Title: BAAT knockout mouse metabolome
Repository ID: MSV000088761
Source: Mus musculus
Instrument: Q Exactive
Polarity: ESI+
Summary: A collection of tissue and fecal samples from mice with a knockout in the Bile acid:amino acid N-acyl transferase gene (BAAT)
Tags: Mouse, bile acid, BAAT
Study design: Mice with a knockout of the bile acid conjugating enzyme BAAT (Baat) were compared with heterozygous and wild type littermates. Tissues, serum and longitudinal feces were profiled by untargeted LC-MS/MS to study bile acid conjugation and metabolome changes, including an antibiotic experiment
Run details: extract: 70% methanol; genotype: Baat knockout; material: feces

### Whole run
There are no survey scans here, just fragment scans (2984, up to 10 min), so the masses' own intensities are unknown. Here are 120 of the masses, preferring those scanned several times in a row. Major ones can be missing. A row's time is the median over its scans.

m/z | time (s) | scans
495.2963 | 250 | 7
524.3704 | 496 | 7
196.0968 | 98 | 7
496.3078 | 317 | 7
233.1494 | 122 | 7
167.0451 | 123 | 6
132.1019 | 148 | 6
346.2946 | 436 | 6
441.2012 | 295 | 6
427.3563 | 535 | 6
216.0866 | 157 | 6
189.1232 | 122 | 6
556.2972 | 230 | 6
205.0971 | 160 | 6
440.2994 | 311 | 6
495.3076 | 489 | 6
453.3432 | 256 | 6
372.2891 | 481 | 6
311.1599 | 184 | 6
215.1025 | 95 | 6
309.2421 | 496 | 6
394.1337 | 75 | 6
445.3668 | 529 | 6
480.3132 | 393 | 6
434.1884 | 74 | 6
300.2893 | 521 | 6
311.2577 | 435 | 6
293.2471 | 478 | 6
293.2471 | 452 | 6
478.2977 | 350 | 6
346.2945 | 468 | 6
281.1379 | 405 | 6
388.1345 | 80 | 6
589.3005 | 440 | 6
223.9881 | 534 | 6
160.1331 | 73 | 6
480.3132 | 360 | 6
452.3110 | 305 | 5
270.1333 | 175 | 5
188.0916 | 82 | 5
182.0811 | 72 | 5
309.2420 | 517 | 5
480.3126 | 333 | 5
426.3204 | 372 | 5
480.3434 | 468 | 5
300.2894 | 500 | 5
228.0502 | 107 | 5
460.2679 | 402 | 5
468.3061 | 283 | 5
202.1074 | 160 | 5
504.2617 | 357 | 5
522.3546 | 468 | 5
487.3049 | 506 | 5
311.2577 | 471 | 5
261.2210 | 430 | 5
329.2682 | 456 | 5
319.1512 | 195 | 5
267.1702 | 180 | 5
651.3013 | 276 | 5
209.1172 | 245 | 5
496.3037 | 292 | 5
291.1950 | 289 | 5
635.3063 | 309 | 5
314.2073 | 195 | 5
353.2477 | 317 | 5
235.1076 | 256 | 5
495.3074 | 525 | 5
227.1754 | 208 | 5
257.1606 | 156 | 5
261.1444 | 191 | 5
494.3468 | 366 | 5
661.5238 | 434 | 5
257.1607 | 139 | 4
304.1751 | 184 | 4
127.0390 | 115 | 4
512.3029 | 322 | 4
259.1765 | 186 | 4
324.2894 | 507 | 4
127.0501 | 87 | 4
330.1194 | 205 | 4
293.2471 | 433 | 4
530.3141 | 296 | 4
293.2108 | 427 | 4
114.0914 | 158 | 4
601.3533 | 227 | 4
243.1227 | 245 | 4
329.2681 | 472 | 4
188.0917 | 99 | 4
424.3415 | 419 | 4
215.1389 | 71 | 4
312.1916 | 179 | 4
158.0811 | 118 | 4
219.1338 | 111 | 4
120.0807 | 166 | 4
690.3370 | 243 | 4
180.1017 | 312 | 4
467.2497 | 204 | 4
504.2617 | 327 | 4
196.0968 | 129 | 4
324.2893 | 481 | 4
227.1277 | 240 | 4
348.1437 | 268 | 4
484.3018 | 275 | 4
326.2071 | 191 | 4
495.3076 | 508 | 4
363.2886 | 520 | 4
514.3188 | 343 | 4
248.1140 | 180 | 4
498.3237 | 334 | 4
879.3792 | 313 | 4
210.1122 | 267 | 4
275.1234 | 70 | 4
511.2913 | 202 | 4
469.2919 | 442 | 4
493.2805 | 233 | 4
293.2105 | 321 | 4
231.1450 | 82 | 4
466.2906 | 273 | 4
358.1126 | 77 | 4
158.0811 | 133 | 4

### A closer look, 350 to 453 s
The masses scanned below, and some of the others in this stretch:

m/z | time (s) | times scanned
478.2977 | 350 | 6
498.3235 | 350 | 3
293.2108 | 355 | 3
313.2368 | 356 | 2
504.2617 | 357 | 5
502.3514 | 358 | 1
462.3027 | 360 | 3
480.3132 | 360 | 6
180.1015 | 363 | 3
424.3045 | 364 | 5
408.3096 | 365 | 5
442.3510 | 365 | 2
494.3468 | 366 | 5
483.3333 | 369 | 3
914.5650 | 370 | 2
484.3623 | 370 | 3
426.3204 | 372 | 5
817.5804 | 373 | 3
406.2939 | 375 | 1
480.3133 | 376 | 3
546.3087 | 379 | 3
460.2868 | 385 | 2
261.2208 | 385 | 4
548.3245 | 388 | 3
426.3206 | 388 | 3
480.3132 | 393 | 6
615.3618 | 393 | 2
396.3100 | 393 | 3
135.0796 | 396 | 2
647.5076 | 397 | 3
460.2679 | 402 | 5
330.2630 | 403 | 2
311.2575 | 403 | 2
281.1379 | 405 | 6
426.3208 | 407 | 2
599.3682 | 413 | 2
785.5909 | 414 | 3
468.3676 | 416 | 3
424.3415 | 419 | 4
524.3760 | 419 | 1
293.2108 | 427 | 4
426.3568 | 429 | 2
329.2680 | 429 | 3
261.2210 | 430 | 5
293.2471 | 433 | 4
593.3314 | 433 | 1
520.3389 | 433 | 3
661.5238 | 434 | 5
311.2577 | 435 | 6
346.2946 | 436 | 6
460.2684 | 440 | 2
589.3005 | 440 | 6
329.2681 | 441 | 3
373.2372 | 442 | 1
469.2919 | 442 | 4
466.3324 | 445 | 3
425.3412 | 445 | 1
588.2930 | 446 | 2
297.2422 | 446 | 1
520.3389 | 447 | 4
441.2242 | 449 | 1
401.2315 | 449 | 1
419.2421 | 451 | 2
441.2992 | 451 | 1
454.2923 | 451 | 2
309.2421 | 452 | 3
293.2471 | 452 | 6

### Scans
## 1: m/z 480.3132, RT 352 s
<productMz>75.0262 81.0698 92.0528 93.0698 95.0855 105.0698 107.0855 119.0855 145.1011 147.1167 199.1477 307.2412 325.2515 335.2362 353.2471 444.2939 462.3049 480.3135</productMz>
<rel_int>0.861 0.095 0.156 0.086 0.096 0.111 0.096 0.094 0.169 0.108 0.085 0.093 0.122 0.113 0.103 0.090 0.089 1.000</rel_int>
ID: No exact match. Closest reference: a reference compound, CSCCNC1CCC2(C)C(C1)CC(O)C1C2CC(O)C2(C)C(C(C)CCC(=O)O)CCC12 ([M+H]+ 482.3299), shifted by -2.0157 (-H2). Ion C27H46NO4S+, neutral C27H45NO4S. Reads as two fewer hydrogens (one more ring or double bond). The link is tentative.
Peak formulas, by exact mass: 75.0262 = C3H7S+; 81.0698 = C6H9+; 92.0528 = C3H10NS+; 93.0698 = C7H9+; 95.0855 = C7H11+; 105.0698 = C8H9+; 107.0855 = C8H11+; 119.0855 = C9H11+; 145.1011 = C11H13+; 147.1167 = C11H15+; 199.1477 = C15H19+; 335.2362 = C24H31O+; 353.2471 = C24H33O2+; 444.2939 = C27H42NO2S+; 462.3049 = C27H44NO3S+; 480.3135 = C27H46NO4S+ (precursor)

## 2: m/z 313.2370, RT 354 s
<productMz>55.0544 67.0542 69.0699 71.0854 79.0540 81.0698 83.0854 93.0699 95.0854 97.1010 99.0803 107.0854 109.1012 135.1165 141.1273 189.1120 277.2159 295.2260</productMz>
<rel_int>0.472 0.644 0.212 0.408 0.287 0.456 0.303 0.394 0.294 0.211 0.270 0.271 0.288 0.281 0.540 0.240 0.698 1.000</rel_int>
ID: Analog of FA 18:3;O; mass difference +18.0106, +H2O. That gives C18H33O4+. Suggests water added: a hydrated form, or a less dehydrated ion of the same compound. The link is tentative.
Peak formulas, by exact mass: 55.0544 = C4H7+; 67.0542 = C5H7+; 69.0699 = C5H9+; 71.0854 = C5H11+; 79.0540 = C6H7+; 81.0698 = C6H9+; 83.0854 = C6H11+; 93.0699 = C7H9+; 95.0854 = C7H11+; 97.1010 = C7H13+; 99.0803 = C6H11O+; 107.0854 = C8H11+; 109.1012 = C8H13+; 135.1165 = C10H15+; 141.1273 = C9H17O+; 277.2159 = C18H29O2+; 295.2260 = C18H31O3+

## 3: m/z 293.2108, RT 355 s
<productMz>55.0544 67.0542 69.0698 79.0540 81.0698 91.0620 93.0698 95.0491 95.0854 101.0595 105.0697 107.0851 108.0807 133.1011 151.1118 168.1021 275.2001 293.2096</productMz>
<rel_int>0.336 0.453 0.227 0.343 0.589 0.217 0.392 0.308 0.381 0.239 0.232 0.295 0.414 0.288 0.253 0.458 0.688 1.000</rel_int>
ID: Composition C18H29O3+; not identified further. Likely class: Fatty Acyls.
Peak formulas, by exact mass: 55.0544 = C4H7+; 67.0542 = C5H7+; 69.0698 = C5H9+; 79.0540 = C6H7+; 81.0698 = C6H9+; 93.0698 = C7H9+; 95.0491 = C6H7O+; 95.0854 = C7H11+; 101.0595 = C5H9O2+; 105.0697 = C8H9+; 107.0851 = C8H11+; 133.1011 = C10H13+; 151.1118 = C10H15O+; 275.2001 = C18H27O2+; 293.2096 = C18H29O3+ (precursor)

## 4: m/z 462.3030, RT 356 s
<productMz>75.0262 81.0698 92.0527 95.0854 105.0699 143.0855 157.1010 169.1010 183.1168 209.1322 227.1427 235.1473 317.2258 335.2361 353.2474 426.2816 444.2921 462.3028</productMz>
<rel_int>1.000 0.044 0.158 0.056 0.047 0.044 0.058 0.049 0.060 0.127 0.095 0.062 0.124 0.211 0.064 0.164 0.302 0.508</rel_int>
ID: Comes out with scan 1, and the two masses fit one molecule, C27H45NO4S, as [M+H]+ there and [M+H-H2O]+ here. So this ion is probably C27H44NO3S+.
Peak formulas, by exact mass: 75.0262 = C3H7S+; 81.0698 = C6H9+; 92.0527 = C3H10NS+; 95.0854 = C7H11+; 105.0699 = C8H9+; 143.0855 = C11H11+; 157.1010 = C12H13+; 169.1010 = C13H13+; 183.1168 = C14H15+; 209.1322 = C16H17+; 227.1427 = C16H19O+; 235.1473 = C18H19+; 317.2258 = C24H29+; 335.2361 = C24H31O+; 353.2474 = C24H33O2+; 426.2816 = C27H40NOS+; 444.2921 = C27H42NO2S+; 462.3028 = C27H44NO3S+ (precursor)

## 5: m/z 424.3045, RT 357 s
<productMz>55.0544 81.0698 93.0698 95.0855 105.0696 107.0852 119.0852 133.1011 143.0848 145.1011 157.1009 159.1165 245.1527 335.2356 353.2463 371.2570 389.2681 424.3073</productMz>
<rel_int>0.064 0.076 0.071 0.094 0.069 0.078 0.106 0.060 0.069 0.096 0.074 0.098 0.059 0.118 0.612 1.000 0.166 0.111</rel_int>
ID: Neutral formula C24H38O5 ([M+NH4]+); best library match 3-Dehydrocholic acid, SMILES CC(CCC(=O)O)C1CCC2C3C(O)CC4CC(=O)CCC4(C)C3CC(O)C12C. Belongs to Lipids and lipid-like molecules > Steroids and steroid derivatives.
Peak formulas, by exact mass: 55.0544 = C4H7+; 81.0698 = C6H9+; 93.0698 = C7H9+; 95.0855 = C7H11+; 105.0696 = C8H9+; 107.0852 = C8H11+; 119.0852 = C9H11+; 133.1011 = C10H13+; 143.0848 = C11H11+; 145.1011 = C11H13+; 157.1009 = C12H13+; 159.1165 = C12H15+; 335.2356 = C24H31O+; 353.2463 = C24H33O2+; 371.2570 = C24H35O3+; 424.3073 = C24H42NO5+ (precursor)

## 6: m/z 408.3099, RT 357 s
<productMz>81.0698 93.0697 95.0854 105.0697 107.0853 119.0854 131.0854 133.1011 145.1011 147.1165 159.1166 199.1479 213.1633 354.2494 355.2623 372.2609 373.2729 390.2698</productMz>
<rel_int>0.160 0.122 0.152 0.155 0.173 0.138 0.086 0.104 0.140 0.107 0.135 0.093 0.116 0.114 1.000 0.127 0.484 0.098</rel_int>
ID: Composition C24H42NO4+; not identified further. Likely class: Steroids and steroid derivatives.
Structure candidates for C24H38O4 [M+NH4]+, most likely first: Apocholic acid, CC(CCC(=O)O)C1CCC2=C3CCC4CC(O)CCC4(C)C3CC(O)C21C 37%; 7alpha-hydroxy-3-oxo-5beta-cholan-24-oate, CC(CCC(=O)O)C1CCC2C3C(O)CC4CC(=O)CCC4(C)C3CCC12C 7%; something else 56%
Peak formulas, by exact mass: 81.0698 = C6H9+; 93.0697 = C7H9+; 95.0854 = C7H11+; 105.0697 = C8H9+; 107.0853 = C8H11+; 119.0854 = C9H11+; 131.0854 = C10H11+; 133.1011 = C10H13+; 145.1011 = C11H13+; 147.1165 = C11H15+; 159.1166 = C12H15+; 199.1479 = C15H19+; 213.1633 = C16H21+; 355.2623 = C24H35O2+; 373.2729 = C24H37O3+

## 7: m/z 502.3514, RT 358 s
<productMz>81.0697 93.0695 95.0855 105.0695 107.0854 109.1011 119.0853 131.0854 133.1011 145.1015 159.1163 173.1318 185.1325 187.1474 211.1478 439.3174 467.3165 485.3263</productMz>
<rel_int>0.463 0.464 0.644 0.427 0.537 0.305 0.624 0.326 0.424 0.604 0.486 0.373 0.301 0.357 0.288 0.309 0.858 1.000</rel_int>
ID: Ion C30H48NO5+, likely [M+NH4]+ of C30H44O5; structure open.
Peak formulas, by exact mass: 81.0697 = C6H9+; 93.0695 = C7H9+; 95.0855 = C7H11+; 105.0695 = C8H9+; 107.0854 = C8H11+; 109.1011 = C8H13+; 119.0853 = C9H11+; 131.0854 = C10H11+; 133.1011 = C10H13+; 145.1015 = C11H13+; 159.1163 = C12H15+; 173.1318 = C13H17+; 185.1325 = C14H17+; 187.1474 = C14H19+; 211.1478 = C16H19+; 467.3165 = C30H43O4+; 485.3263 = C30H45O5+

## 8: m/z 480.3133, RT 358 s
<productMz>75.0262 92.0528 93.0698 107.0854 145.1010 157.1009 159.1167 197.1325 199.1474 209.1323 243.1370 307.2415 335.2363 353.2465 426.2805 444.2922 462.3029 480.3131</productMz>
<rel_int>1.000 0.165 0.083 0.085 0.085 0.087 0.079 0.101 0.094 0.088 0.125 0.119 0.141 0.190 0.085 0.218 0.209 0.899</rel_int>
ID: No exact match. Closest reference: a known compound, CSCCNC1CCC2(C)C(C1)CC(O)C1C2CC(O)C2(C)C(C(C)CCC(=O)O)CCC12 ([M+H]+ 482.3299), shifted by -2.0157 (-H2). Likely C27H45NO4S, observed as [M+H]+. Reads as two fewer hydrogens (one more ring or double bond). Treat the relationship as a lead only.
Peak formulas, by exact mass: 75.0262 = C3H7S+; 92.0528 = C3H10NS+; 93.0698 = C7H9+; 107.0854 = C8H11+; 145.1010 = C11H13+; 157.1009 = C12H13+; 159.1167 = C12H15+; 197.1325 = C15H17+; 199.1474 = C15H19+; 209.1323 = C16H17+; 243.1370 = C16H19O2+; 335.2363 = C24H31O+; 353.2465 = C24H33O2+; 444.2922 = C27H42NO2S+; 462.3029 = C27H44NO3S+; 480.3131 = C27H46NO4S+ (precursor)

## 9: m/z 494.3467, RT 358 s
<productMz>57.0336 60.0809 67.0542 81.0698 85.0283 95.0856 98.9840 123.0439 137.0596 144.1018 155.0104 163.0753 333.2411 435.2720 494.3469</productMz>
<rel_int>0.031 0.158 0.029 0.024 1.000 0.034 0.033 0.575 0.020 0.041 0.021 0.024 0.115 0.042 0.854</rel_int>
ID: [M+H]+ of CAR 21:4;O2, C28H47NO6 (rule-based lipid annotation).
Peak formulas, by exact mass: 60.0809 = C3H10N+; 85.0283 = C4H5O2+; 123.0439 = C7H7O2+; 144.1018 = C7H14NO2+; 333.2411 = C21H33O3+; 435.2720 = C25H39O6+; 494.3469 = C28H48NO6+ (precursor)

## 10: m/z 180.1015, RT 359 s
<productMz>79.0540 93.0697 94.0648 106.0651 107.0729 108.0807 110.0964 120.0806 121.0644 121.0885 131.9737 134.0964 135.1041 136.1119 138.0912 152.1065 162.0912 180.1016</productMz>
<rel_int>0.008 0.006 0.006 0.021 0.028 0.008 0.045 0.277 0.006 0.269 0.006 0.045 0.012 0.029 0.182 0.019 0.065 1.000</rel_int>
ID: Composition C10H14NO2+; not identified further. Likely class: Pyridines and derivatives.
Peak formulas, by exact mass: 106.0651 = C7H8N+; 107.0729 = C7H9N+•; 110.0964 = C7H12N+; 120.0806 = C8H10N+; 134.0964 = C9H12N+; 136.1119 = C9H14N+; 138.0912 = C8H12NO+; 152.1065 = C9H14NO+; 162.0912 = C10H12NO+; 180.1016 = C10H14NO2+ (precursor)

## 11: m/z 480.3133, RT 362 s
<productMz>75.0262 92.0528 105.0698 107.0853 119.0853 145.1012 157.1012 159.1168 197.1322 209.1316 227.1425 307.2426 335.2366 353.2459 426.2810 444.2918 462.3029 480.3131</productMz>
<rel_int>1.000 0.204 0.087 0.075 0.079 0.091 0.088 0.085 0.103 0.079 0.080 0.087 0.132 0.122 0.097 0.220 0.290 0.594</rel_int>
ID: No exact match. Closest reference: a known compound, CSCCNC1CCC2(C)C(C1)CC(O)C1C2CC(O)C2(C)C(C(C)CCC(=O)O)CCC12 ([M+H]+ 482.3299), shifted by -2.0157 (-H2). That gives C27H45NO4S ([M+H]+). Likely change: two fewer hydrogens (one more ring or double bond). The formula is firmer than the structure.
Peak formulas, by exact mass: 75.0262 = C3H7S+; 92.0528 = C3H10NS+; 105.0698 = C8H9+; 107.0853 = C8H11+; 119.0853 = C9H11+; 145.1012 = C11H13+; 157.1012 = C12H13+; 159.1168 = C12H15+; 197.1322 = C15H17+; 209.1316 = C16H17+; 227.1425 = C16H19O+; 335.2366 = C24H31O+; 353.2459 = C24H33O2+; 444.2918 = C27H42NO2S+; 462.3029 = C27H44NO3S+; 480.3131 = C27H46NO4S+ (precursor)

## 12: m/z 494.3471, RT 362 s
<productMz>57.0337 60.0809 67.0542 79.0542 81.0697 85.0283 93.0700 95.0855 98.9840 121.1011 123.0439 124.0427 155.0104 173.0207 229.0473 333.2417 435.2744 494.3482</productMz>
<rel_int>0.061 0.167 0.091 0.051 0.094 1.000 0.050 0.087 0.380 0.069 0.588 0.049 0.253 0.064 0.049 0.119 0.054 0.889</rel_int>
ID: CAR 21:4;O2, C28H47NO6, [M+H]+; acylcarnitine by its class-specific fragments.
Peak formulas, by exact mass: 57.0337 = C3H5O+; 60.0809 = C3H10N+; 67.0542 = C5H7+; 79.0542 = C6H7+; 81.0697 = C6H9+; 85.0283 = C4H5O2+; 93.0700 = C7H9+; 95.0855 = C7H11+; 123.0439 = C7H7O2+; 333.2417 = C21H33O3+; 435.2744 = C25H39O6+; 494.3482 = C28H48NO6+ (precursor)

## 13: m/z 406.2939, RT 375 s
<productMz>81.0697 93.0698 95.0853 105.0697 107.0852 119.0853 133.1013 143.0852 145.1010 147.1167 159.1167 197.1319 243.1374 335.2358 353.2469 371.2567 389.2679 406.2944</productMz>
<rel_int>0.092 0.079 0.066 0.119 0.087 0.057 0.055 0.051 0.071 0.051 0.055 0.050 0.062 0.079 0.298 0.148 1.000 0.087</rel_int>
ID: Level 3: related to the [M+NH4]+ ion of Digitoxigenin, CC12CCC(O)CC1CCC1C2CCC2(C)C(C3=CC(=O)OC3)CCC12O, with +CH2 (+14.0157 Da). So [M+NH4]+ of C24H36O4. The formula is firmer than the structure.
Peak formulas, by exact mass: 81.0697 = C6H9+; 93.0698 = C7H9+; 95.0853 = C7H11+; 105.0697 = C8H9+; 107.0852 = C8H11+; 119.0853 = C9H11+; 133.1013 = C10H13+; 143.0852 = C11H11+; 145.1010 = C11H13+; 147.1167 = C11H15+; 159.1167 = C12H15+; 335.2358 = C24H31O+; 353.2469 = C24H33O2+; 371.2567 = C24H35O3+; 389.2679 = C24H37O4+; 406.2944 = C24H40NO4+ (precursor)

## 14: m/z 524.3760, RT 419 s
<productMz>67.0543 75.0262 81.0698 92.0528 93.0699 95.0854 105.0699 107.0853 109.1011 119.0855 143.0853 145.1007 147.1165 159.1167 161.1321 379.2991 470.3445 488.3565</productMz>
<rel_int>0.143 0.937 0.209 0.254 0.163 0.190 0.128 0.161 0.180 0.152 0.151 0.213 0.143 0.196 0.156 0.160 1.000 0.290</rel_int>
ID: Ion C30H54NO4S+, likely [M+H]+ of C30H53NO4S; structure open. Likely class: Steroids and steroid derivatives.
Structure candidates for C30H53NO4S [M+H]+, most likely first: CSCCNC(=O)C(C)CCCC(C)C1CCC2C3C(O)CC4CC(O)CCC4(C)C3CC(O)C12C (in silico) 22%; something else 78%
Peak formulas, by exact mass: 67.0543 = C5H7+; 75.0262 = C3H7S+; 81.0698 = C6H9+; 92.0528 = C3H10NS+; 93.0699 = C7H9+; 95.0854 = C7H11+; 105.0699 = C8H9+; 107.0853 = C8H11+; 109.1011 = C8H13+; 119.0855 = C9H11+; 143.0853 = C11H11+; 145.1007 = C11H13+; 147.1165 = C11H15+; 159.1167 = C12H15+; 161.1321 = C12H17+; 379.2991 = C27H39O+; 470.3445 = C30H48NOS+; 488.3565 = C30H50NO2S+

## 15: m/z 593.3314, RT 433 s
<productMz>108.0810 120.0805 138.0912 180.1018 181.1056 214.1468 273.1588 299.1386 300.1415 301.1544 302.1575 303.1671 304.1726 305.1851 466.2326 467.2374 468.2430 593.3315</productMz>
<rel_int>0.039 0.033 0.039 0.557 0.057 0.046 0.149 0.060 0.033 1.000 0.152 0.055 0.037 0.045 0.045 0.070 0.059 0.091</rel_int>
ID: Ion C33H45N4O6+, likely [M+H]+ of C33H44N4O6; structure open. Likely class: Tetrapyrroles and derivatives.
Structure candidates for C33H44N4O6 [M+H]+, most likely first: Urobilinogen, CCC1=C(C)C(Cc2[nH]c(Cc3[nH]c(CC4NC(=O)C(C)=C4CC)c(C)c3CCC(=O)O)c(CCC(=O)O)c2C)NC1=O 45%; something else 55%
Peak formulas, by exact mass: 180.1018 = C10H14NO2+; 273.1588 = C16H21N2O2+; 299.1386 = C17H19N2O3+; 301.1544 = C17H21N2O3+; 305.1851 = C17H25N2O3+; 466.2326 = C26H32N3O5+; 593.3315 = C33H45N4O6+ (precursor)

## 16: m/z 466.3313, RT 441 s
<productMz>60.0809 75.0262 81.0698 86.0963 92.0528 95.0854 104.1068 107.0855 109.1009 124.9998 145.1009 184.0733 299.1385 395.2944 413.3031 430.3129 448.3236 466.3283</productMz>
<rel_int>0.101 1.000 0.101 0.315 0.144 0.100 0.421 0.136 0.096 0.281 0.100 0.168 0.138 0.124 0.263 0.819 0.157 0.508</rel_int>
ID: Small ions: 145.1009 C11H13+, 109.1009 C8H13+, 107.0855 C8H11+, 104.1068 C5H14NO+, 95.0854 C7H11+, 86.0963 C5H12N+, 81.0698 C6H9+, 60.0809 C3H10N+. No formula scored well. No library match.

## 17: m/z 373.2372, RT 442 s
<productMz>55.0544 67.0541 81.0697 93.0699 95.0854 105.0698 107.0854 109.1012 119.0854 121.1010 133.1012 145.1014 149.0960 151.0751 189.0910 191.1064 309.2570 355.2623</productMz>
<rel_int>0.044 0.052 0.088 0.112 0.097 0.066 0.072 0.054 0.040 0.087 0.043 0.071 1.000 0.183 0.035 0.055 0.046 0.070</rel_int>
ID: Tentatively 9'-carboxy-gamma-tocotrienol, CC(=CCCC1(C)CCc2cc(O)c(C)c(C)c2O1)CCC=C(C)C(=O)O or a related isomer (C23H32O4, [M+H]+).
Structure candidates for C23H32O4 [M+H]+, most likely first: 9'-carboxy-gamma-tocotrienol, CC(=CCCC1(C)CCc2cc(O)c(C)c(C)c2O1)CCC=C(C)C(=O)O 43%; COc1cc(C)c2c(c1)CCC(C)(CCC=C(C)CC=CC(C)C(=O)O)O2 12%; COc1cc(C)c2c(c1)CCC(C)(CC(=O)C=C(C)CCC=C(C)CO)O2 5%; something else 40%
Peak formulas, by exact mass: 55.0544 = C4H7+; 67.0541 = C5H7+; 81.0697 = C6H9+; 93.0699 = C7H9+; 95.0854 = C7H11+; 105.0698 = C8H9+; 107.0854 = C8H11+; 109.1012 = C8H13+; 133.1012 = C10H13+; 145.1014 = C11H13+; 149.0960 = C10H13O+; 151.0751 = C9H11O2+; 191.1064 = C12H15O2+

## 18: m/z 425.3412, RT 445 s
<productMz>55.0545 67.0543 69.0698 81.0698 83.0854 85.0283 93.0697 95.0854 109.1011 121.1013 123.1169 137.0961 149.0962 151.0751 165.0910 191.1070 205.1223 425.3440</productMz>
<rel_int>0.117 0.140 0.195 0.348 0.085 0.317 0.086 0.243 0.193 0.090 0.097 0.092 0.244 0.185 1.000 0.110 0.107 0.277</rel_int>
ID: Tentatively alpha-Tocotrienol, CC(C)=CCCC(C)=CCCC(C)=CCCC1(C)CCc2c(C)c(O)c(C)c(C)c2O1 or a related isomer (C29H44O2, [M+H]+). Likely class: Prenol lipids.
Structure candidates for C29H44O2 [M+H]+, most likely first: alpha-Tocotrienol, CC(C)=CCCC(C)=CCCC(C)=CCCC1(C)CCc2c(C)c(O)c(C)c(C)c2O1 42%; C=C(CCC=C(C)CCC=C(C)CCC=C(C)C)CCc1c(C)c(O)c(C)c(C)c1O 6%; C=CC(=C(C)CCC=C(C)CCCC(C)C)C1(C)CCc2c(C)c(O)c(C)c(C)c2O1 4%; something else 48%
Peak formulas, by exact mass: 55.0545 = C4H7+; 67.0543 = C5H7+; 69.0698 = C5H9+; 81.0698 = C6H9+; 83.0854 = C6H11+; 85.0283 = C4H5O2+; 93.0697 = C7H9+; 95.0854 = C7H11+; 109.1011 = C8H13+; 123.1169 = C9H15+; 137.0961 = C9H13O+; 149.0962 = C10H13O+; 151.0751 = C9H11O2+; 165.0910 = C10H13O2+; 191.1070 = C12H15O2+; 205.1223 = C13H17O2+; 425.3440 = C29H45O2+ (precursor)

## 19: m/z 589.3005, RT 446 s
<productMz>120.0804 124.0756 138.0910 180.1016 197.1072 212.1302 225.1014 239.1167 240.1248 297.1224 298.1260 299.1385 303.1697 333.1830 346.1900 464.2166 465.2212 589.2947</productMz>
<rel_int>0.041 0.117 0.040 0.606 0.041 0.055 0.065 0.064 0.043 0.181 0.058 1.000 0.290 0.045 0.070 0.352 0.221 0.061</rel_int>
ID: Tentatively C=CC1=C(C)C(Cc2[nH]c(Cc3[nH]c(C=C4NC(=O)C(C)=C4CC)c(C)c3CCC(=O)O)c(CCC(=O)O)c2C)NC1=O or a related isomer (C33H40N4O6, [M+H]+). Likely class: Tetrapyrroles and derivatives.
Peak formulas, by exact mass: 120.0804 = C8H10N+; 124.0756 = C7H10NO+; 180.1016 = C10H14NO2+; 197.1072 = C13H13N2+; 225.1014 = C14H13N2O+; 239.1167 = C15H15N2O+; 297.1224 = C17H17N2O3+; 299.1385 = C17H19N2O3+; 303.1697 = C17H23N2O3+; 346.1900 = C22H24N3O+; 464.2166 = C26H30N3O5+; 589.2947 = C33H41N4O6+ (precursor)

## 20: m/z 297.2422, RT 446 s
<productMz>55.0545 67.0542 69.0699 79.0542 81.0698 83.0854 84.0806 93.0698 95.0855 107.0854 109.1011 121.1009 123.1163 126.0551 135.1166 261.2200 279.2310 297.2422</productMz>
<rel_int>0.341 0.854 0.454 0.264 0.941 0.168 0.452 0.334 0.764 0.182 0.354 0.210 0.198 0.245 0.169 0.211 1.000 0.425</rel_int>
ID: Neutral losses: H2O to 279.2310, 2 H2O to 261.2200. Small ions: 135.1166 C10H15+, 123.1163 C9H15+, 109.1011 C8H13+, 107.0854 C8H11+, 95.0855 C7H11+, 93.0698 C7H9+, 84.0806 C5H10N+, 83.0854 C6H11+, 81.0698 C6H9+, 79.0542 C6H7+, 69.0699 C5H9+, 67.0542 C5H7+, 55.0545 C4H7+. No formula scored well. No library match.

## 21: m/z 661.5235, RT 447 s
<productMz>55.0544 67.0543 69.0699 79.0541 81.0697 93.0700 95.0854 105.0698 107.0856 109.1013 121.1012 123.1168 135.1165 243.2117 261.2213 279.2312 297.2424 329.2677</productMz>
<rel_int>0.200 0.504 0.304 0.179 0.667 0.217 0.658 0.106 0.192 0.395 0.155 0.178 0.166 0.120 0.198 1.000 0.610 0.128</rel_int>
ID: Ranked ion formulas (unconfirmed): C37H73O9+, score 0.84. The first would be C37H72O9 as [M+H]+. Assuming C37H73O9+: fragments: 329.2677 C19H37O4+, 297.2424 C18H33O3+, 279.2312 C18H31O2+, 261.2213 C18H29O+, 135.1165 C10H15+, 123.1168 C9H15+, 109.1013 C8H13+, 107.0856 C8H11+, 105.0698 C8H9+, 95.0854 C7H11+, 93.0700 C7H9+, 81.0697 C6H9+, 79.0541 C6H7+, 69.0699 C5H9+, 67.0543 C5H7+, 55.0544 C4H7+. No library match.

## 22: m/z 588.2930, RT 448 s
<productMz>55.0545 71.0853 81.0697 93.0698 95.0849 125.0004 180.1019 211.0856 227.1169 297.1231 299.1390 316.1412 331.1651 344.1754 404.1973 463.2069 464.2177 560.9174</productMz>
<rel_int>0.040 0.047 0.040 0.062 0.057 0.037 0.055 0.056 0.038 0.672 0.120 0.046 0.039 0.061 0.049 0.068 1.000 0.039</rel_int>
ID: Small ions: 95.0849 C7H11+, 93.0698 C7H9+. No formula scored well. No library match.

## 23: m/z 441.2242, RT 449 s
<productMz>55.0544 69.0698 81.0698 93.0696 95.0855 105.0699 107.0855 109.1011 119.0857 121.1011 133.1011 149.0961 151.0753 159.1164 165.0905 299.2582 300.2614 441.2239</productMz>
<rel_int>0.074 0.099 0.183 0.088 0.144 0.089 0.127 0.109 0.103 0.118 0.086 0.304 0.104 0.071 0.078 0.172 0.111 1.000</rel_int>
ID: Best ion formula, uncertain: C24H34NaO6+.
Peak formulas, by exact mass: 55.0544 = C4H7+; 69.0698 = C5H9+; 81.0698 = C6H9+; 93.0696 = C7H9+; 95.0855 = C7H11+; 105.0699 = C8H9+; 107.0855 = C8H11+; 109.1011 = C8H13+; 119.0857 = C9H11+; 133.1011 = C10H13+; 149.0961 = C10H13O+; 151.0753 = C9H11O2+; 159.1164 = C12H15+; 165.0905 = C10H13O2+; 441.2239 = C24H34NaO6+ (precursor)

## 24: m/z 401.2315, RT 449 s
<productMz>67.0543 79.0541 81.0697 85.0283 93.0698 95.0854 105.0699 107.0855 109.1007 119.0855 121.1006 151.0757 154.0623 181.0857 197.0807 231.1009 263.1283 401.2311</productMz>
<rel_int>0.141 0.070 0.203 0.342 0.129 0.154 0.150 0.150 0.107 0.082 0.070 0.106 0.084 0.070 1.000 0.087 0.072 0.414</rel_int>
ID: Composition C24H33O5+; not identified further.
Peak formulas, by exact mass: 67.0543 = C5H7+; 79.0541 = C6H7+; 81.0697 = C6H9+; 85.0283 = C4H5O2+; 93.0698 = C7H9+; 95.0854 = C7H11+; 105.0699 = C8H9+; 107.0855 = C8H11+; 109.1007 = C8H13+; 119.0855 = C9H11+; 151.0757 = C9H11O2+; 181.0857 = C10H13O3+; 197.0807 = C10H13O4+; 231.1009 = C14H15O3+; 263.1283 = C15H19O4+; 401.2311 = C24H33O5+ (precursor)

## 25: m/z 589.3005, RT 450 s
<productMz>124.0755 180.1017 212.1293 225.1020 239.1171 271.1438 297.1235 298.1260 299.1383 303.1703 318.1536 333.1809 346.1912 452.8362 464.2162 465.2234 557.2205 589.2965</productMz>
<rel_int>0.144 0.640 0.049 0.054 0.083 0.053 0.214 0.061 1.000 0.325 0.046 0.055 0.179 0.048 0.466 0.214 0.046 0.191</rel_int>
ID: Tentatively C=CC1=C(C)C(Cc2[nH]c(Cc3[nH]c(C=C4NC(=O)C(C)=C4CC)c(C)c3CCC(=O)O)c(CCC(=O)O)c2C)NC1=O or a related isomer (C33H40N4O6, [M+H]+). Likely class: Tetrapyrroles and derivatives.
Peak formulas, by exact mass: 124.0755 = C7H10NO+; 180.1017 = C10H14NO2+; 225.1020 = C14H13N2O+; 239.1171 = C15H15N2O+; 271.1438 = C16H19N2O2+; 297.1235 = C17H17N2O3+; 299.1383 = C17H19N2O3+; 303.1703 = C17H23N2O3+; 333.1809 = C18H25N2O4+; 346.1912 = C22H24N3O+; 464.2162 = C26H30N3O5+; 465.2234 = C26H31N3O5+•; 589.2965 = C33H41N4O6+ (precursor)

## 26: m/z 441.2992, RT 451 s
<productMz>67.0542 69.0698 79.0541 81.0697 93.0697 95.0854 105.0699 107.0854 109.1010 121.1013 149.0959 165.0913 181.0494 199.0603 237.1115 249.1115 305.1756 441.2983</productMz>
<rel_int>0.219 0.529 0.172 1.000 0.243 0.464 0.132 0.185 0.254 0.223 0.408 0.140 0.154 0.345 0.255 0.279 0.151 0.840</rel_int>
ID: Ion C28H41O4+, likely [M+H]+ of C28H40O4; structure open.
Structure candidates for C28H40O4 [M+H]+, most likely first: CC(C)=CCCC(C)=CCC1(CC=C(C)C)C(=O)C(CC=C(C)C)=C(O)C(C(=O)O)=C1C 5%; CC(=O)C1=C(O)C2(CC=C(C)C)CC(CC=C(C)C)C(C)(C)C(CC=C(C)C)(C1=O)C2=O 4%; CC(C)=CCC(=O)C1=C(O)C2(C)CC(CC=C(C)C)C(C)(C)C(CC=C(C)C)(C1=O)C2=O 4%; CC(=O)c1c(O)cc(OCC=C(C)CCC=C(C)C)c(CC=C(C)CCC=C(C)C)c1O 3%; something else 84%
Peak formulas, by exact mass: 67.0542 = C5H7+; 69.0698 = C5H9+; 79.0541 = C6H7+; 81.0697 = C6H9+; 93.0697 = C7H9+; 95.0854 = C7H11+; 105.0699 = C8H9+; 107.0854 = C8H11+; 109.1010 = C8H13+; 149.0959 = C10H13O+; 165.0913 = C10H13O2+; 181.0494 = C9H9O4+; 237.1115 = C13H17O4+; 249.1115 = C14H17O4+; 305.1756 = C18H25O4+; 441.2983 = C28H41O4+ (precursor)

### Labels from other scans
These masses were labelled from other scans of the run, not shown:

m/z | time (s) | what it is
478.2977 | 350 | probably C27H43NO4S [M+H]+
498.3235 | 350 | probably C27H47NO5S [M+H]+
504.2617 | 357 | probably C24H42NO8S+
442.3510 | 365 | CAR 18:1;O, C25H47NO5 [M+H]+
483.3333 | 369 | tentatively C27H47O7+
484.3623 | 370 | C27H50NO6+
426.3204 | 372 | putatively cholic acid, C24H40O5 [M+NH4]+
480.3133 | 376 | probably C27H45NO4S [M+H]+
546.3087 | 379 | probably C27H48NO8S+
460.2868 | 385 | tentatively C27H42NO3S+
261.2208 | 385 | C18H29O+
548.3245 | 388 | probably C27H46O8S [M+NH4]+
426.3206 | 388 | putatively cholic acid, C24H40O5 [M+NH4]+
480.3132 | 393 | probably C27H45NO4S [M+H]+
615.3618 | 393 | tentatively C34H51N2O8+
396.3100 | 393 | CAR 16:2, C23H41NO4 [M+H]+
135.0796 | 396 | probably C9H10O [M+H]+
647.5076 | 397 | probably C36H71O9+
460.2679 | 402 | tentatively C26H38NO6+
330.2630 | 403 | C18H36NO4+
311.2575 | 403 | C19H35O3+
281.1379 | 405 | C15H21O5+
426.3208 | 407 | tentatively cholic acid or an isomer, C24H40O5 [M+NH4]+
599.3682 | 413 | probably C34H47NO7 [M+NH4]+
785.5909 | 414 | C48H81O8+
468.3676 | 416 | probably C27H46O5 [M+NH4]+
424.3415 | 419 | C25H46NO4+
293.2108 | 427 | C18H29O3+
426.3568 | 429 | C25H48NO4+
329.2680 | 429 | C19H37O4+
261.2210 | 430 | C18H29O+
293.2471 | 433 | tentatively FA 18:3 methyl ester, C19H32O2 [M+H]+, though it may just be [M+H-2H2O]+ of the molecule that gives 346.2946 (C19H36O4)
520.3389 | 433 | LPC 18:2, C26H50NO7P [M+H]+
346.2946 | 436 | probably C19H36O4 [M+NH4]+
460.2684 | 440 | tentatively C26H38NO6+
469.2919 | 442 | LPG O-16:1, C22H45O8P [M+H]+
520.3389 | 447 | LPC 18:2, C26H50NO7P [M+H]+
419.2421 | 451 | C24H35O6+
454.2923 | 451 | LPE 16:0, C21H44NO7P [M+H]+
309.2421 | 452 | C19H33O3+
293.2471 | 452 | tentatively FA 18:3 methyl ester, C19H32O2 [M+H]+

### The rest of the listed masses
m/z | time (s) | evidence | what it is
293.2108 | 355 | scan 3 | C18H29O3+
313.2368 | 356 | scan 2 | C18H33O4+
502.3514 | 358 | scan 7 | probably C30H44O5 [M+NH4]+
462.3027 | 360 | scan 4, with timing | probably [M+H-H2O]+ of the molecule that gives 480.3132 (C27H45NO4S)
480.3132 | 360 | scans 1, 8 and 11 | probably C27H45NO4S [M+H]+
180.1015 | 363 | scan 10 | C10H14NO2+
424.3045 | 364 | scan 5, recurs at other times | putatively 3-Dehydrocholic acid, C24H38O5 [M+NH4]+ (perhaps background, or a peak's tail)
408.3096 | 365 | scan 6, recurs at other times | C24H42NO4+ (perhaps background, or a peak's tail)
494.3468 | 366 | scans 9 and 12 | CAR 21:4;O2, C28H47NO6 [M+H]+
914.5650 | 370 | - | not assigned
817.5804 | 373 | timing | probably [2M+H]+ of the molecule that gives 426.3204 (putatively cholic acid)
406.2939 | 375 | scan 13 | probably C24H36O4 [M+NH4]+
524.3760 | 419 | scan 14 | probably C30H53NO4S [M+H]+
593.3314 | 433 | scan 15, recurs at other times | probably C33H44N4O6 [M+H]+ (perhaps background, or a peak's tail)
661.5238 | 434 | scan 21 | not assigned
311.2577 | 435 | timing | probably [M+H-H2O]+ of the molecule that gives 346.2946 (C19H36O4)
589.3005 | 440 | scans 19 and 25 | tentatively C=CC1=C(C)C(Cc2[nH]c(Cc3[nH]c(C=C4NC(=O)C(C)=C4CC)c(C)c3CCC(=O)O)c(CCC(=O)O)c2C)NC1=O or an isomer, C33H40N4O6 [M+H]+
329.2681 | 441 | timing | probably [M+H]+ of the molecule that gives 346.2946 (C19H36O4)
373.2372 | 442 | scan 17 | tentatively 9'-carboxy-gamma-tocotrienol or an isomer, C23H32O4 [M+H]+
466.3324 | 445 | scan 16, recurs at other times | not assigned (perhaps background, or a peak's tail)
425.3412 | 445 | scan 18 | tentatively alpha-Tocotrienol or an isomer, C29H44O2 [M+H]+
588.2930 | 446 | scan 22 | not assigned
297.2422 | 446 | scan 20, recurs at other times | not assigned (perhaps background, or a peak's tail)
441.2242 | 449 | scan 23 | tentatively C24H34NaO6+
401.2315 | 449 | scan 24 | C24H33O5+
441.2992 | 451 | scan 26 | probably C28H40O4 [M+H]+

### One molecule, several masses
- At 360 s, 2 masses probably come from one molecule, C27H45NO4S: 480.3132 [M+H]+ and 462.3027 [M+H-H2O]+.
- At 372 s, 2 masses probably come from one molecule, putatively cholic acid (C24H40O5): 426.3204 [M+NH4]+ and 817.5804 [2M+H]+.
- At 436 s, 3 masses probably come from one molecule, C19H36O4: 346.2946 [M+NH4]+, 329.2681 [M+H]+ and 311.2577 [M+H-H2O]+.